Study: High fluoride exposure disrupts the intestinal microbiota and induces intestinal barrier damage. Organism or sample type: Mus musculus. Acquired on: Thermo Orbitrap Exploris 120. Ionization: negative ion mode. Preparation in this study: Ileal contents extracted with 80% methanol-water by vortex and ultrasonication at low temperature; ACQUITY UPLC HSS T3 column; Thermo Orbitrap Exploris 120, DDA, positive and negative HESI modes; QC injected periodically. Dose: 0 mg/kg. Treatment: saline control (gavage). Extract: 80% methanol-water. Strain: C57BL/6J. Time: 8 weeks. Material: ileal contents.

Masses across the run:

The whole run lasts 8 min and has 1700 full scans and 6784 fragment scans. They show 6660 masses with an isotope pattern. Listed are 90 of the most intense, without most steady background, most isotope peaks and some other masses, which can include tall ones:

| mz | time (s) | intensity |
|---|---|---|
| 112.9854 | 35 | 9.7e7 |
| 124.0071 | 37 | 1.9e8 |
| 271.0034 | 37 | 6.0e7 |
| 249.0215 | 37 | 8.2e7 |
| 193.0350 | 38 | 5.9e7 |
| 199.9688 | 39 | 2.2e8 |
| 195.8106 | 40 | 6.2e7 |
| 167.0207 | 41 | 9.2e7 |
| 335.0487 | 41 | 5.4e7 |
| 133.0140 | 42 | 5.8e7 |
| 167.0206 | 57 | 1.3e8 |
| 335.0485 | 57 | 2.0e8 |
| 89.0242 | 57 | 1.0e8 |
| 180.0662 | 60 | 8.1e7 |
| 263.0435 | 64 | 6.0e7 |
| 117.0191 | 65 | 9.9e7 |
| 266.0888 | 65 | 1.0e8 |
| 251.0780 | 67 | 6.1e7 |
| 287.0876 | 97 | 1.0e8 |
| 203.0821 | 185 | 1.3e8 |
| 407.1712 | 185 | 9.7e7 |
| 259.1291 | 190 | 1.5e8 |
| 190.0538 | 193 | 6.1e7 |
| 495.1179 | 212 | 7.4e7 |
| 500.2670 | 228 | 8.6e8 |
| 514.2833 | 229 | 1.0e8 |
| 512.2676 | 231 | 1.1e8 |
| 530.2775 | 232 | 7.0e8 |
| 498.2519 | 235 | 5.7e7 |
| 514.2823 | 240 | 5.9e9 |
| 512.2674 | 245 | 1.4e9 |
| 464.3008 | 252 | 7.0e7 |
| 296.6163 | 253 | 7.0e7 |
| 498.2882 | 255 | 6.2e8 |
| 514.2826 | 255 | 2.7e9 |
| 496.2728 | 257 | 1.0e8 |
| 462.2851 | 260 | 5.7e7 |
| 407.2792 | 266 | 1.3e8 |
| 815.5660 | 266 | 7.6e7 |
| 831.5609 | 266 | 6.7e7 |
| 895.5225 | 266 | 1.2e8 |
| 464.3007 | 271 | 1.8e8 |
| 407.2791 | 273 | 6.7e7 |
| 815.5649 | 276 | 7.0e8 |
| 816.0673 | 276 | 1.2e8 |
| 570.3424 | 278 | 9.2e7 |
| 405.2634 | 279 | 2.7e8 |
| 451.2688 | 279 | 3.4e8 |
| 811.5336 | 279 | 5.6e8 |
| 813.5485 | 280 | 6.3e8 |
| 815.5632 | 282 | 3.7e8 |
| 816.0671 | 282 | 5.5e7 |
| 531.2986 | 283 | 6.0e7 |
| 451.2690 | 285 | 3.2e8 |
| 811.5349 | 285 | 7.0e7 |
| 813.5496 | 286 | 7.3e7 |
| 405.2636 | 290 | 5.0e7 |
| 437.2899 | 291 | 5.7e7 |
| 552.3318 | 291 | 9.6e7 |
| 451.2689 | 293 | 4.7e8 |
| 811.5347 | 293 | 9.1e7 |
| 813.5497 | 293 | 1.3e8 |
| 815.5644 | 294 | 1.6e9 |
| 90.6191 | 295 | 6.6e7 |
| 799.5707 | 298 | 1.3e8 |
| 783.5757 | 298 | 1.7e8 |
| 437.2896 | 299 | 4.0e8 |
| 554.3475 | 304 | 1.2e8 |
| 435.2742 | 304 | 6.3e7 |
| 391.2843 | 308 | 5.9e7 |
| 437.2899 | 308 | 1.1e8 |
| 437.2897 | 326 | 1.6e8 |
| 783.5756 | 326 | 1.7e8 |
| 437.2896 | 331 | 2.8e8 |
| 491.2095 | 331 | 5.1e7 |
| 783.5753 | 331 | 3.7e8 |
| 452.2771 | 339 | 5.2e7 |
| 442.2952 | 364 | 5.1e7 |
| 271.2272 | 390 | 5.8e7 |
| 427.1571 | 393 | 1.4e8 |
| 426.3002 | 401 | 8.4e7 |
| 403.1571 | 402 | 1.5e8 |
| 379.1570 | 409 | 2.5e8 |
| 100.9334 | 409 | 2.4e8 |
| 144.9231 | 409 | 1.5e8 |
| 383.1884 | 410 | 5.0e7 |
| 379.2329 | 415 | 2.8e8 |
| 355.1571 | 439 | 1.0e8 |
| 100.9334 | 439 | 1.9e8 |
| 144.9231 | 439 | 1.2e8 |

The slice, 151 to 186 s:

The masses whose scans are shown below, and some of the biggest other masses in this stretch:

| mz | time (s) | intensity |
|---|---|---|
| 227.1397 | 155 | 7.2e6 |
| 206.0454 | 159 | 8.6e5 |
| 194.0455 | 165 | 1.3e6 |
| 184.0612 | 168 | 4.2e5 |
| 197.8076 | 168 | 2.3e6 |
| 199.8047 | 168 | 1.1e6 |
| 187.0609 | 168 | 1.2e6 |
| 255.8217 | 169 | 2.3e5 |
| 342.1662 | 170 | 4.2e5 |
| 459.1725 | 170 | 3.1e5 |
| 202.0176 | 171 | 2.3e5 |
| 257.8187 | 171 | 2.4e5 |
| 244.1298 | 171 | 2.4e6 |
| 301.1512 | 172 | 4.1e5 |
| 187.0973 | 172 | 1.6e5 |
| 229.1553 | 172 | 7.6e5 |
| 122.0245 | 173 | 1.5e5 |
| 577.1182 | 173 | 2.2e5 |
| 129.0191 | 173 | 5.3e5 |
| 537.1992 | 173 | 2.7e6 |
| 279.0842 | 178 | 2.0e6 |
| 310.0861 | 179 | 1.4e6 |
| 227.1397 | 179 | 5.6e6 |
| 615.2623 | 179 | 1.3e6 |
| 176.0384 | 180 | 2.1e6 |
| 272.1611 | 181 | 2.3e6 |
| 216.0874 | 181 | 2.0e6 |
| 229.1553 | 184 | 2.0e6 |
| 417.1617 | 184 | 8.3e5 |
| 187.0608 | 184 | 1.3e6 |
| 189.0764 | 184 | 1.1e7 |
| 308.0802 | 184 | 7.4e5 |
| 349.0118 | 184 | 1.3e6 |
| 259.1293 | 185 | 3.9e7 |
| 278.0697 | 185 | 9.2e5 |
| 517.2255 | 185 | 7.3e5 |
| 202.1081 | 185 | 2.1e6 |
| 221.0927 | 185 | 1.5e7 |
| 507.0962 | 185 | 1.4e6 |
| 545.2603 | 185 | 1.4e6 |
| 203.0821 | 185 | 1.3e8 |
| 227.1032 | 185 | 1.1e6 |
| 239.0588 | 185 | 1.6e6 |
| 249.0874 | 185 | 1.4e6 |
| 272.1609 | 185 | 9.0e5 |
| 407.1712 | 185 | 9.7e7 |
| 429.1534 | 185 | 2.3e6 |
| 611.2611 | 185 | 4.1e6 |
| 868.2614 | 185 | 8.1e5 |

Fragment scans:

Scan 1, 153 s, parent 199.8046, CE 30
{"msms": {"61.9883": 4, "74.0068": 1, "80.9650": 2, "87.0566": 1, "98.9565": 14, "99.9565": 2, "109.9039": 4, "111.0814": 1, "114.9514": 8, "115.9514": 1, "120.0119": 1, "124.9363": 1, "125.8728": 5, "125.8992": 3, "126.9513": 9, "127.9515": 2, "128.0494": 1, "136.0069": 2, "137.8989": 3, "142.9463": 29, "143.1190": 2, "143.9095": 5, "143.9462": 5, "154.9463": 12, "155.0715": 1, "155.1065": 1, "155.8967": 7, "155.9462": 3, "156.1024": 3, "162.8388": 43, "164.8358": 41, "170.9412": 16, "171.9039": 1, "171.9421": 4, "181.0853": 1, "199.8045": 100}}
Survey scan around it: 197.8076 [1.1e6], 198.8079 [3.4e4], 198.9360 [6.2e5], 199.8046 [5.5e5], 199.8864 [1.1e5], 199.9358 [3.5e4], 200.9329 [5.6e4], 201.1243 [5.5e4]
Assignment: Likely inorganic or metal-containing ion. (p = 0.80)

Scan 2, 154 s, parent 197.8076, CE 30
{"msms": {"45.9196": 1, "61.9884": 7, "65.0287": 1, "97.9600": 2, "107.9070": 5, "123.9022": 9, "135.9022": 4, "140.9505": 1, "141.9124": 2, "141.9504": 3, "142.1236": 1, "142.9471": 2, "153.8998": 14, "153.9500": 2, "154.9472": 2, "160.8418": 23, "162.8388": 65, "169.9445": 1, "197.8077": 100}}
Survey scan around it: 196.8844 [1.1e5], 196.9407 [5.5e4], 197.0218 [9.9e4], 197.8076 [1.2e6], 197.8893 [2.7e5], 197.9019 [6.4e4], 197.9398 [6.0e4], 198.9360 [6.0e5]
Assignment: Likely inorganic or metal-containing ion. A better scan would help confirm this. (p = 0.78)

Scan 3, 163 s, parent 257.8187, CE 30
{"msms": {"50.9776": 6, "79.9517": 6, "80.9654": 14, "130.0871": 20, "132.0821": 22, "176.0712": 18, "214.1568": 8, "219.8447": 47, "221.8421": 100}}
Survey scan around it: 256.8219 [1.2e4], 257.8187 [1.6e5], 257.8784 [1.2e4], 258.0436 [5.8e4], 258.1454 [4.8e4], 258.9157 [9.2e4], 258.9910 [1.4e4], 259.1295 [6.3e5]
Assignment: Likely inorganic or metal-containing ion. A better scan would help confirm this. (p = 0.78)

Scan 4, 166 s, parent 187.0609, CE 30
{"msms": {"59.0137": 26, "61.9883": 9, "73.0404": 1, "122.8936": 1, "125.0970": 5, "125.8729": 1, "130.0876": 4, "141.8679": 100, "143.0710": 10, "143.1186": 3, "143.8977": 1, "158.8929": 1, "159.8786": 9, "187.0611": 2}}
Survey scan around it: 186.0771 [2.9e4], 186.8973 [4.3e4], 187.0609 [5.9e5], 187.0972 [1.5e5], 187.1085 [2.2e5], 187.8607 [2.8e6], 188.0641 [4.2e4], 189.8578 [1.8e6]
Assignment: Best ion formula, uncertain: C8H11O5-. This spectrum alone may not be enough to confirm it. Some main peaks are unassigned, so the spectrum may be mixed. The spectrum may be mixed.

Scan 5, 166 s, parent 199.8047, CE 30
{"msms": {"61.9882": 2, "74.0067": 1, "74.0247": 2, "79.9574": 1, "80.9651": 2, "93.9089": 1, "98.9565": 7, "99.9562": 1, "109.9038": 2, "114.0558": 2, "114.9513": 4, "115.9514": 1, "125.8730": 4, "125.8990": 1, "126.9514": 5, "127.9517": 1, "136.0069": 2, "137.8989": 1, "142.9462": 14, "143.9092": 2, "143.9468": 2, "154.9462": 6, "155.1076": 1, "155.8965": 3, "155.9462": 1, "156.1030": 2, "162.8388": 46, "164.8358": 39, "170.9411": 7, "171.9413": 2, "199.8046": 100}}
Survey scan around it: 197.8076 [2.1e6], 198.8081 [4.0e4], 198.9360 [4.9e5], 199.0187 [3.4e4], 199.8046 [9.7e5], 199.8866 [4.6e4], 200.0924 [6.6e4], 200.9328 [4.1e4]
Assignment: Likely inorganic or metal-containing ion. (p = 0.80)

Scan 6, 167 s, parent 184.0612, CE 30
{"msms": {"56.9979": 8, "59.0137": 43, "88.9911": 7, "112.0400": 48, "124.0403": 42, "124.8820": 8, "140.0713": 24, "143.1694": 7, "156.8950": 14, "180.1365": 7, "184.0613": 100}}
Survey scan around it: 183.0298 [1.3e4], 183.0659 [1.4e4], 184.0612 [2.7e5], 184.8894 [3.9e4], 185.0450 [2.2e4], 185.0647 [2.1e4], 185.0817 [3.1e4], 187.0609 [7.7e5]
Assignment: Composition C8H10NO4-; not identified further. (p = 1.00).
Annotated peaks:
56.9979 = C2HO2- loss of C6H9NO2
59.0137 = C2H3O2- loss of C6H7NO2
112.0400 = C5H6NO2- loss of C3H4O2
124.0403 = C6H6NO2- loss of C2H4O2
140.0713 = C7H10NO2- loss of CO2
184.0613 = C8H10NO4- precursor

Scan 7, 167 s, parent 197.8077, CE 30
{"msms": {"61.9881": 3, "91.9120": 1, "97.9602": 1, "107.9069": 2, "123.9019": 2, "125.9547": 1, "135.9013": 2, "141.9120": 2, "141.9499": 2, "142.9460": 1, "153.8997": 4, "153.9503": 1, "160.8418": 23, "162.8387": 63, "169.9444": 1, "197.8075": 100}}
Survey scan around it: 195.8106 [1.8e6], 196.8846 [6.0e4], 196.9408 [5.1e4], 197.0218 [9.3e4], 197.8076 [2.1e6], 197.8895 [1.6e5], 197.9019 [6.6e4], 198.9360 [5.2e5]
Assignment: Likely inorganic or metal-containing ion. A better scan would help confirm this. (p = 0.78)

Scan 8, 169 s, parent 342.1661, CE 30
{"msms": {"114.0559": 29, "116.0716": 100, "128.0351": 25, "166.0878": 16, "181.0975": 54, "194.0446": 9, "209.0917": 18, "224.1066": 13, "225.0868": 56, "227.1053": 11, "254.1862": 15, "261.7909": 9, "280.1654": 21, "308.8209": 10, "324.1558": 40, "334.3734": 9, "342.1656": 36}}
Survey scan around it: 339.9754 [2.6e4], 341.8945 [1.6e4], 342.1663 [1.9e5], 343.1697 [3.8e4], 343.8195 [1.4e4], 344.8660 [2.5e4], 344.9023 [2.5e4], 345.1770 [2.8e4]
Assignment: [M-H]- of C15H25N3O6; probably Pro-Glu-Val, CC(C)C(NC(=O)C(CCC(=O)O)NC(=O)C1CCCN1)C(=O)O or a near isomer. (p = 0.73).
Annotated peaks:
114.0559 = C5H8NO2-
116.0716 = C5H10NO2-
128.0351 = C5H6NO3-
166.0878 = C9H12NO2- loss of C6H12N2O4
181.0975 = C9H13N2O2- loss of C6H11NO4
194.0446 = C9H8NO4- loss of C6H16N2O2
225.0868 = C10H13N2O4- loss of C5H11NO2
227.1053 = C13H13N3O-•
254.1862 = C13H24N3O2- loss of C2O4
280.1654 = C14H22N3O3- loss of CH2O3
324.1558 = C15H22N3O5- loss of H2O
342.1656 = C15H24N3O6- precursor

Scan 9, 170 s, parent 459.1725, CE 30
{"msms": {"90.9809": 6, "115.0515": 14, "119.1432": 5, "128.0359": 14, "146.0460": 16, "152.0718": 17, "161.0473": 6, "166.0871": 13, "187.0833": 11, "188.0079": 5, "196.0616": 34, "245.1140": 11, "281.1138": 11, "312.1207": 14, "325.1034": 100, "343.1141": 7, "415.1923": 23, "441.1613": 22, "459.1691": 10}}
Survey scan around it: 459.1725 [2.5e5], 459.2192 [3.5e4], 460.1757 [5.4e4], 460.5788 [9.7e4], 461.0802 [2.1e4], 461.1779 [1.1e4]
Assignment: C18H27N4O10-; most likely C18H28N4O10 as [M-H]-. No structure assigned. (p = 0.97). Likely class: Polypeptides.
Annotated peaks:
115.0515 = C4H7N2O2-
128.0359 = C5H6NO3-
146.0460 = C5H8NO4-
152.0718 = C8H10NO2-
161.0473 = C7H5N4O-
166.0871 = C9H12NO2-
187.0833 = C6H11N4O3-
196.0616 = C9H10NO4-
245.1140 = C10H17N2O5-
281.1138 = C13H17N2O5- loss of C5H10N2O5
312.1207 = C15H20O7-•
325.1034 = C14H17N2O7- loss of C4H10N2O3
343.1141 = C14H19N2O8- loss of C4H8N2O2
441.1613 = C18H25N4O9- loss of H2O
459.1691 = C18H27N4O10- precursor
Chance of each structure for C18H28N4O10 [M-H]-:
CC(=O)NCC(=O)NC(CC(=O)O)C(=O)NC(C(=O)NC(CCC(=O)O)C(=O)O)C(C)C 44%
something else 56%

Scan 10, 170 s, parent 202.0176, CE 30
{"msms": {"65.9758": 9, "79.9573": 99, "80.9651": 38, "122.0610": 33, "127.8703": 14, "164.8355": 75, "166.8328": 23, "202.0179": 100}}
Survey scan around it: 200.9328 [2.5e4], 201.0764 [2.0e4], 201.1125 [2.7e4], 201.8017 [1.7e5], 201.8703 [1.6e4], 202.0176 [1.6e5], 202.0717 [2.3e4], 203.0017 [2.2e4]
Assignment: C7H8NO4S-; most likely C7H9NO4S as [M-H]-. No structure assigned. (p = 0.99).
Annotated peaks:
80.9651 = HO3S- loss of C7H7NO
122.0610 = C7H8NO- loss of SO3
202.0179 = C7H8NO4S- precursor

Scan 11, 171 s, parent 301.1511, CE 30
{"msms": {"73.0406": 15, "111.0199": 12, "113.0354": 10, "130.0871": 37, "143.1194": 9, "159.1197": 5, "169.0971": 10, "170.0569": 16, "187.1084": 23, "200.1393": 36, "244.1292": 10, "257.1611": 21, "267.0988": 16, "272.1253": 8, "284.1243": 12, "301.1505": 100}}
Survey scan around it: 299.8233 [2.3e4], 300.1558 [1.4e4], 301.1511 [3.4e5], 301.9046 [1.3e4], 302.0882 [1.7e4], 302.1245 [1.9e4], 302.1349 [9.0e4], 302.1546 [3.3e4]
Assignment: C12H21N4O5-; most likely C12H22N4O5 as [M-H]-. No structure assigned. (p = 0.98). Likely class: Polypeptides.
Annotated peaks:
73.0406 = C2H5N2O-
111.0199 = C4H3N2O2- loss of C8H18N2O3
113.0354 = C4H5N2O2- loss of C8H16N2O3
130.0871 = C6H12NO2- loss of C6H9N3O3
143.1194 = C7H15N2O- loss of C5H6N2O4
169.0971 = C8H13N2O2- loss of C4H8N2O3
170.0569 = C6H8N3O3- loss of C6H13NO2
187.1084 = C8H15N2O3- loss of C4H6N2O2
200.1393 = C9H18N3O2- loss of C3H3NO3
244.1292 = C10H18N3O4- loss of C2H3NO
257.1611 = C11H21N4O3- loss of CO2
272.1253 = C11H18N3O5- loss of CH3N
284.1243 = C12H18N3O5- loss of NH3
301.1505 = C12H21N4O5- precursor

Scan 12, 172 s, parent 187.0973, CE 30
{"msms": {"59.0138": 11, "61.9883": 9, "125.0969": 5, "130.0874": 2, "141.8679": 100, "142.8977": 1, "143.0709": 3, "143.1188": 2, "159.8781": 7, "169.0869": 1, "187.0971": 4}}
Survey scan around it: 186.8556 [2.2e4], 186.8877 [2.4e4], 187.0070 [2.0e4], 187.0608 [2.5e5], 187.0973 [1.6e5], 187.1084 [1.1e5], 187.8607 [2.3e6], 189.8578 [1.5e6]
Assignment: Likely inorganic or metal-containing ion. (p = 0.80) The spectrum may be mixed.

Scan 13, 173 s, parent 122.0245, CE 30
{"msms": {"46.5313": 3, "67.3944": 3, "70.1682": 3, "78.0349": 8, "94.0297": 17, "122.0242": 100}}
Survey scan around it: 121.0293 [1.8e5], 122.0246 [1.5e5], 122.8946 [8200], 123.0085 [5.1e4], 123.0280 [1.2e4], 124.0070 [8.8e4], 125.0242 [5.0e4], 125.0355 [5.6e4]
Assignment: C6H4NO2-; most likely C6H5NO2 as [M-H]-. No structure assigned. (p = 0.99).
Annotated peaks:
78.0349 = C5H4N- loss of CO2
94.0297 = C5H4NO- loss of CO
122.0242 = C6H4NO2- precursor

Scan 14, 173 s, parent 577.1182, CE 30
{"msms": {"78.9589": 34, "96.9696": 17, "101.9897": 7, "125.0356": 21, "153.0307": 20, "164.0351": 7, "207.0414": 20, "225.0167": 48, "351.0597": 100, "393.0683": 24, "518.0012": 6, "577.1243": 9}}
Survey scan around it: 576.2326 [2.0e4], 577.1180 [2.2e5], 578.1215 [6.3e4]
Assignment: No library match. Formula: undetermined.

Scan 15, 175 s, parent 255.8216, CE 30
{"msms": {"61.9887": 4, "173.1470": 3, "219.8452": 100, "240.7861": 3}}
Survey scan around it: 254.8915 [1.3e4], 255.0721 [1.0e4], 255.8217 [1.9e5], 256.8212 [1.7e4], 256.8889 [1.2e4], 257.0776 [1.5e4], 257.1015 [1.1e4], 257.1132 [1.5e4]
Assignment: Likely inorganic or metal-containing ion. (p = 0.65)

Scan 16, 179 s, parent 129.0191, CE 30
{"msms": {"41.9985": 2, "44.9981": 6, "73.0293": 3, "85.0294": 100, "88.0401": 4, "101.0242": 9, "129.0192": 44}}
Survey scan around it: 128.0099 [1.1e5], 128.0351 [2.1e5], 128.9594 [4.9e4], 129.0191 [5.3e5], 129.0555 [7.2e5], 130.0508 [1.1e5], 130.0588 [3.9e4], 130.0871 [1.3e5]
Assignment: C5H5O4-; most likely C5H6O4 as [M-H]-. No structure assigned. (p = 0.98).
Annotated peaks:
44.9981 = CHO2- loss of C4H4O2
85.0294 = C4H5O2- loss of CO2
101.0242 = C4H5O3- loss of CO
129.0192 = C5H5O4- precursor
Chance of each structure for C5H6O4 [M-H]-:
Citraconic acid, CC(=CC(=O)O)C(=O)O 34%
2-methyl-3,4-dioxobutanoic acid, CC(C(=O)O)C(=O)C=O 7%
O=C1CCC(C(=O)O)O1 4%
2,5-dioxopentanoic acid, O=CCCC(=O)C(=O)O 4%
something else 51%

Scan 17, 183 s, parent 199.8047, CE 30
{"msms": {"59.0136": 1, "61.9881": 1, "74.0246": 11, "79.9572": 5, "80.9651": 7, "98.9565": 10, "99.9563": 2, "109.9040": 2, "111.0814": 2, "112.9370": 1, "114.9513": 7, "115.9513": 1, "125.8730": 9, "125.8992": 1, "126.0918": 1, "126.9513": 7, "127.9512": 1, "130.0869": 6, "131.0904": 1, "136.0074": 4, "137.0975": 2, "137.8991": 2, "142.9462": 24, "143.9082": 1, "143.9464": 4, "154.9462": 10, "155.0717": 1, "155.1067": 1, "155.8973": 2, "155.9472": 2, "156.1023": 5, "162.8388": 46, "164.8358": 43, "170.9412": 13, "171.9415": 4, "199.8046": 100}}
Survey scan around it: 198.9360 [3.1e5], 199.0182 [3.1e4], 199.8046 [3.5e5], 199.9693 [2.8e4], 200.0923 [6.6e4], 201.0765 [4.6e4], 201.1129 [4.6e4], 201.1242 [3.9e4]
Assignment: Likely inorganic or metal-containing ion. (p = 0.80)

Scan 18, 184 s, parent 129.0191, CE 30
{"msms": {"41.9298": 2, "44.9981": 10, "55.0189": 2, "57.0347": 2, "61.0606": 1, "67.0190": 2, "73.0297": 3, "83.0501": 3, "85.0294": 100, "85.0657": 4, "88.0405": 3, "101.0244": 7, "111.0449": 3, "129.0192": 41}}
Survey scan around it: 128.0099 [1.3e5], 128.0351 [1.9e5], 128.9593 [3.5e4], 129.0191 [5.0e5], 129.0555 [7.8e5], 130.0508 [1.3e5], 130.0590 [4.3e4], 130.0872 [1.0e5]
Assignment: C5H5O4-; most likely C5H6O4 as [M-H]-. No structure assigned. (p = 0.96).
Annotated peaks:
44.9981 = CHO2- loss of C4H4O2
85.0294 = C4H5O2- loss of CO2
101.0244 = C4H5O3- loss of CO
129.0192 = C5H5O4- precursor
Chance of each structure for C5H6O4 [M-H]-:
Citraconic acid, CC(=CC(=O)O)C(=O)O 33%
2-methyl-3,4-dioxobutanoic acid, CC(C(=O)O)C(=O)C=O 7%
O=C1CCC(C(=O)O)O1 4%
2,5-dioxopentanoic acid, O=CCCC(=O)C(=O)O 4%
something else 52%

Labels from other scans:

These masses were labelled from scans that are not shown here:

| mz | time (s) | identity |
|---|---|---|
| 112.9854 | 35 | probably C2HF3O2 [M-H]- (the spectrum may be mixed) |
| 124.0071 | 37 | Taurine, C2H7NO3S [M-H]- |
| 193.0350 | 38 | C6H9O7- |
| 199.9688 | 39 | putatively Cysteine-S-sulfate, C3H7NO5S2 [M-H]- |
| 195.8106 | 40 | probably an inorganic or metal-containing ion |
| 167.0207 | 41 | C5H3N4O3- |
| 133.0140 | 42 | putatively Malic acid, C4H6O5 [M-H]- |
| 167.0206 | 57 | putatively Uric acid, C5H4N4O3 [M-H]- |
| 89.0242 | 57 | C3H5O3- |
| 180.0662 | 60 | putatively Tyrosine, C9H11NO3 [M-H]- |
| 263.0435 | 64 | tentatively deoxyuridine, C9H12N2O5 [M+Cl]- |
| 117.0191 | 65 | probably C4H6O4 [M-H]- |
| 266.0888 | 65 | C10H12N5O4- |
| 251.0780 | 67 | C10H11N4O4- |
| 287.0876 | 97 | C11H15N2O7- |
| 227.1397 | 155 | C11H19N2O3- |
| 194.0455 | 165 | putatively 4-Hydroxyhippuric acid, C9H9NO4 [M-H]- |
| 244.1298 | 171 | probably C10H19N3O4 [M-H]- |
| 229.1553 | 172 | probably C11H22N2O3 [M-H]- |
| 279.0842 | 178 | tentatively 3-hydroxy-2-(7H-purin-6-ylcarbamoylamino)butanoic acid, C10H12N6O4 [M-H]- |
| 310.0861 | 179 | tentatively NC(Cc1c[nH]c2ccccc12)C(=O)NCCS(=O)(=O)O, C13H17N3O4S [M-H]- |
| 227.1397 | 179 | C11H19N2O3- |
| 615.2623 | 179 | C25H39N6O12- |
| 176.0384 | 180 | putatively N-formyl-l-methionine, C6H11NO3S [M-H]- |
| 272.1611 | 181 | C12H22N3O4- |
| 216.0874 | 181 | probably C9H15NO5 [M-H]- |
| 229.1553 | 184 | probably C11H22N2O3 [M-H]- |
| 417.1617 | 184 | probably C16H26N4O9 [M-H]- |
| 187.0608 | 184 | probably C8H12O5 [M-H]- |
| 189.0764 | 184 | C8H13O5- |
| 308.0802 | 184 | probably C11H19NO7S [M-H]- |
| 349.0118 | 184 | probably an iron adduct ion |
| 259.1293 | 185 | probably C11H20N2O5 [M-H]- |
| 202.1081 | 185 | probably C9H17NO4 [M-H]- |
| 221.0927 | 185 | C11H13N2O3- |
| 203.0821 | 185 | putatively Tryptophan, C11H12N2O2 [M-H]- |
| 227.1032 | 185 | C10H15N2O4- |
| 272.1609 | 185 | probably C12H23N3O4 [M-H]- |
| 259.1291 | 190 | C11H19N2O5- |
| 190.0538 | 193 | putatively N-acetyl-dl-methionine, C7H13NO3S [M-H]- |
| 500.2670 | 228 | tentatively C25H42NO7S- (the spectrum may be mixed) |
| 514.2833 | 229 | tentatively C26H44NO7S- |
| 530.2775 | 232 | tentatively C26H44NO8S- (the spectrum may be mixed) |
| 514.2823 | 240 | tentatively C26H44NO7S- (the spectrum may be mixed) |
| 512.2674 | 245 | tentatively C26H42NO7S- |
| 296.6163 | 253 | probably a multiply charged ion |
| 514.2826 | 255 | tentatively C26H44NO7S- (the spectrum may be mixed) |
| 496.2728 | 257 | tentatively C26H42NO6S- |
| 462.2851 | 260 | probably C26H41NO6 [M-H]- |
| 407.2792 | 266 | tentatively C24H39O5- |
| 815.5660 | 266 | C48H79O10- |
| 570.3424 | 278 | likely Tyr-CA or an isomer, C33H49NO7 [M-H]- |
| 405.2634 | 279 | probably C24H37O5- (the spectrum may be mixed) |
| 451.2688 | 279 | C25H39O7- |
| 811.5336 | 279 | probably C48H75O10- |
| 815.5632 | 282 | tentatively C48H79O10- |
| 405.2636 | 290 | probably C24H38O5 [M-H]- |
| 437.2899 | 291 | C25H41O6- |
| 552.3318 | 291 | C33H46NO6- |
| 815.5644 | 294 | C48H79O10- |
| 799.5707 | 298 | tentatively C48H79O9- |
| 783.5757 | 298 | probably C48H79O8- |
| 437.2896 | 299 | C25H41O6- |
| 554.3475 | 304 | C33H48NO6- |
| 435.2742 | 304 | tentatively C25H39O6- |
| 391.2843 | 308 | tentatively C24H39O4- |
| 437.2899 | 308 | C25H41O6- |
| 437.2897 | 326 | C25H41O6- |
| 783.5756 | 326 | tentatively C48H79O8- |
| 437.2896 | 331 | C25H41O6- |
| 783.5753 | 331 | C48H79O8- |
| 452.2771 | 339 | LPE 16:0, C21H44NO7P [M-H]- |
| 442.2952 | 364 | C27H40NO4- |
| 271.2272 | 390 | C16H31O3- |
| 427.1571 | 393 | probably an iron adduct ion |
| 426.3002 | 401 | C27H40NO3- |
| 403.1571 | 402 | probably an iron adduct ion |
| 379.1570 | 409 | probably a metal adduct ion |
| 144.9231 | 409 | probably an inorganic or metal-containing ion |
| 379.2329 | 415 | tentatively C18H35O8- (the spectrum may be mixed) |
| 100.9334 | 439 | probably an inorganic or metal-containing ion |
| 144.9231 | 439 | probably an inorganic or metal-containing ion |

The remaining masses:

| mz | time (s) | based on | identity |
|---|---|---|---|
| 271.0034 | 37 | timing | probably [2M+Na-2H]- of the molecule that gives 124.0071 (Taurine) |
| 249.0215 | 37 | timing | probably [2M-H]- of the molecule that gives 124.0071 (Taurine) |
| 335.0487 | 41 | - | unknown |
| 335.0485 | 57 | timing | probably [2M-H]- of the molecule that gives 167.0206 (putatively Uric acid) |
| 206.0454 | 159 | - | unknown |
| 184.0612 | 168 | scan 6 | C8H10NO4- |
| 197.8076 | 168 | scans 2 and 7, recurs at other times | probably an inorganic or metal-containing ion (perhaps background, or a peak's tail) |
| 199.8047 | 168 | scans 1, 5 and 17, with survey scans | probably an isotope peak of 197.8076 |
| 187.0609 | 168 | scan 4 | tentatively C8H11O5- (the spectrum may be mixed) |
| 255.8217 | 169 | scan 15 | probably an inorganic or metal-containing ion |
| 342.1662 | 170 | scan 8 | likely Pro-Glu-Val or an isomer, C15H25N3O6 [M-H]- |
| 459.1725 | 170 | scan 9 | probably C18H28N4O10 [M-H]- |
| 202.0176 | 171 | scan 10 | probably C7H9NO4S [M-H]- |
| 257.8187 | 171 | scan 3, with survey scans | probably an isotope peak of 255.8217 |
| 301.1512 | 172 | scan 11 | probably C12H22N4O5 [M-H]- |
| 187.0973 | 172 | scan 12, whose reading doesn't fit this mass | unknown |
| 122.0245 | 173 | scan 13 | probably C6H5NO2 [M-H]- |
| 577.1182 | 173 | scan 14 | unknown |
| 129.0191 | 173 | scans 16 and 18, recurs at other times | probably C5H6O4 [M-H]- (perhaps background, or a peak's tail) |
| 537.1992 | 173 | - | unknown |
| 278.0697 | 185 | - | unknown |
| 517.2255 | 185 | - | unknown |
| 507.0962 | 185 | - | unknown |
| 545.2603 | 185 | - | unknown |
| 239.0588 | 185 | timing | probably [M+Cl]- of the molecule that gives 203.0821 (putatively Tryptophan) |
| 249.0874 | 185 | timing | probably [M+HCOO]- of the molecule that gives 203.0821 (putatively Tryptophan) |
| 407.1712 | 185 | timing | probably [2M-H]- of the molecule that gives 203.0821 (putatively Tryptophan) |
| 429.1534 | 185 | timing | probably [2M+Na-2H]- of the molecule that gives 203.0821 (putatively Tryptophan) |
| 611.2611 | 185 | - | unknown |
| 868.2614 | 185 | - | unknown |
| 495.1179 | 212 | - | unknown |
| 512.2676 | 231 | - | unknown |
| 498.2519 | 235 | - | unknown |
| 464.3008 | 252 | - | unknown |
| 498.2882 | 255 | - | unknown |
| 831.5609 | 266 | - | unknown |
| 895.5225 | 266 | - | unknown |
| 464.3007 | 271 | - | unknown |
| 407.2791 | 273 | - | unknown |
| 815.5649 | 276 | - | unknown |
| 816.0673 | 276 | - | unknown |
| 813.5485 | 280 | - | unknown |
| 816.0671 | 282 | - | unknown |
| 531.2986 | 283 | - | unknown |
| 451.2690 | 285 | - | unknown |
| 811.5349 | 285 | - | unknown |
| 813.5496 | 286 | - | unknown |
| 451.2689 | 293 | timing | probably [M+HCOO]- of the molecule that gives 405.2636 (C24H38O5) |
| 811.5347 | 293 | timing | probably [2M-H]- of the molecule that gives 405.2636 (C24H38O5) |
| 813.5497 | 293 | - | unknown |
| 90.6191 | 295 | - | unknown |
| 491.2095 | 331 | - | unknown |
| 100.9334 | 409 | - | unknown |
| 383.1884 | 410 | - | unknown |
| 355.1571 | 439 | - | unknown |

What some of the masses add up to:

- At 37 s, 3 masses probably come from one molecule, Taurine (C2H7NO3S): 124.0071 [M-H]-, 249.0215 [2M-H]- and 271.0034 [2M+Na-2H]-.
- At 57 s, 2 masses probably come from one molecule, putatively Uric acid (C5H4N4O3): 167.0206 [M-H]- and 335.0485 [2M-H]-.
- At 185 s, 5 masses probably come from one molecule, putatively Tryptophan (C11H12N2O2): 203.0821 [M-H]-, 249.0874 [M+HCOO]-, 239.0588 [M+Cl]-, 407.1712 [2M-H]- and 429.1534 [2M+Na-2H]-.
- At 290 s, 3 masses probably come from one molecule, C24H38O5: 405.2636 [M-H]-, 451.2689 [M+HCOO]- and 811.5347 [2M-H]-.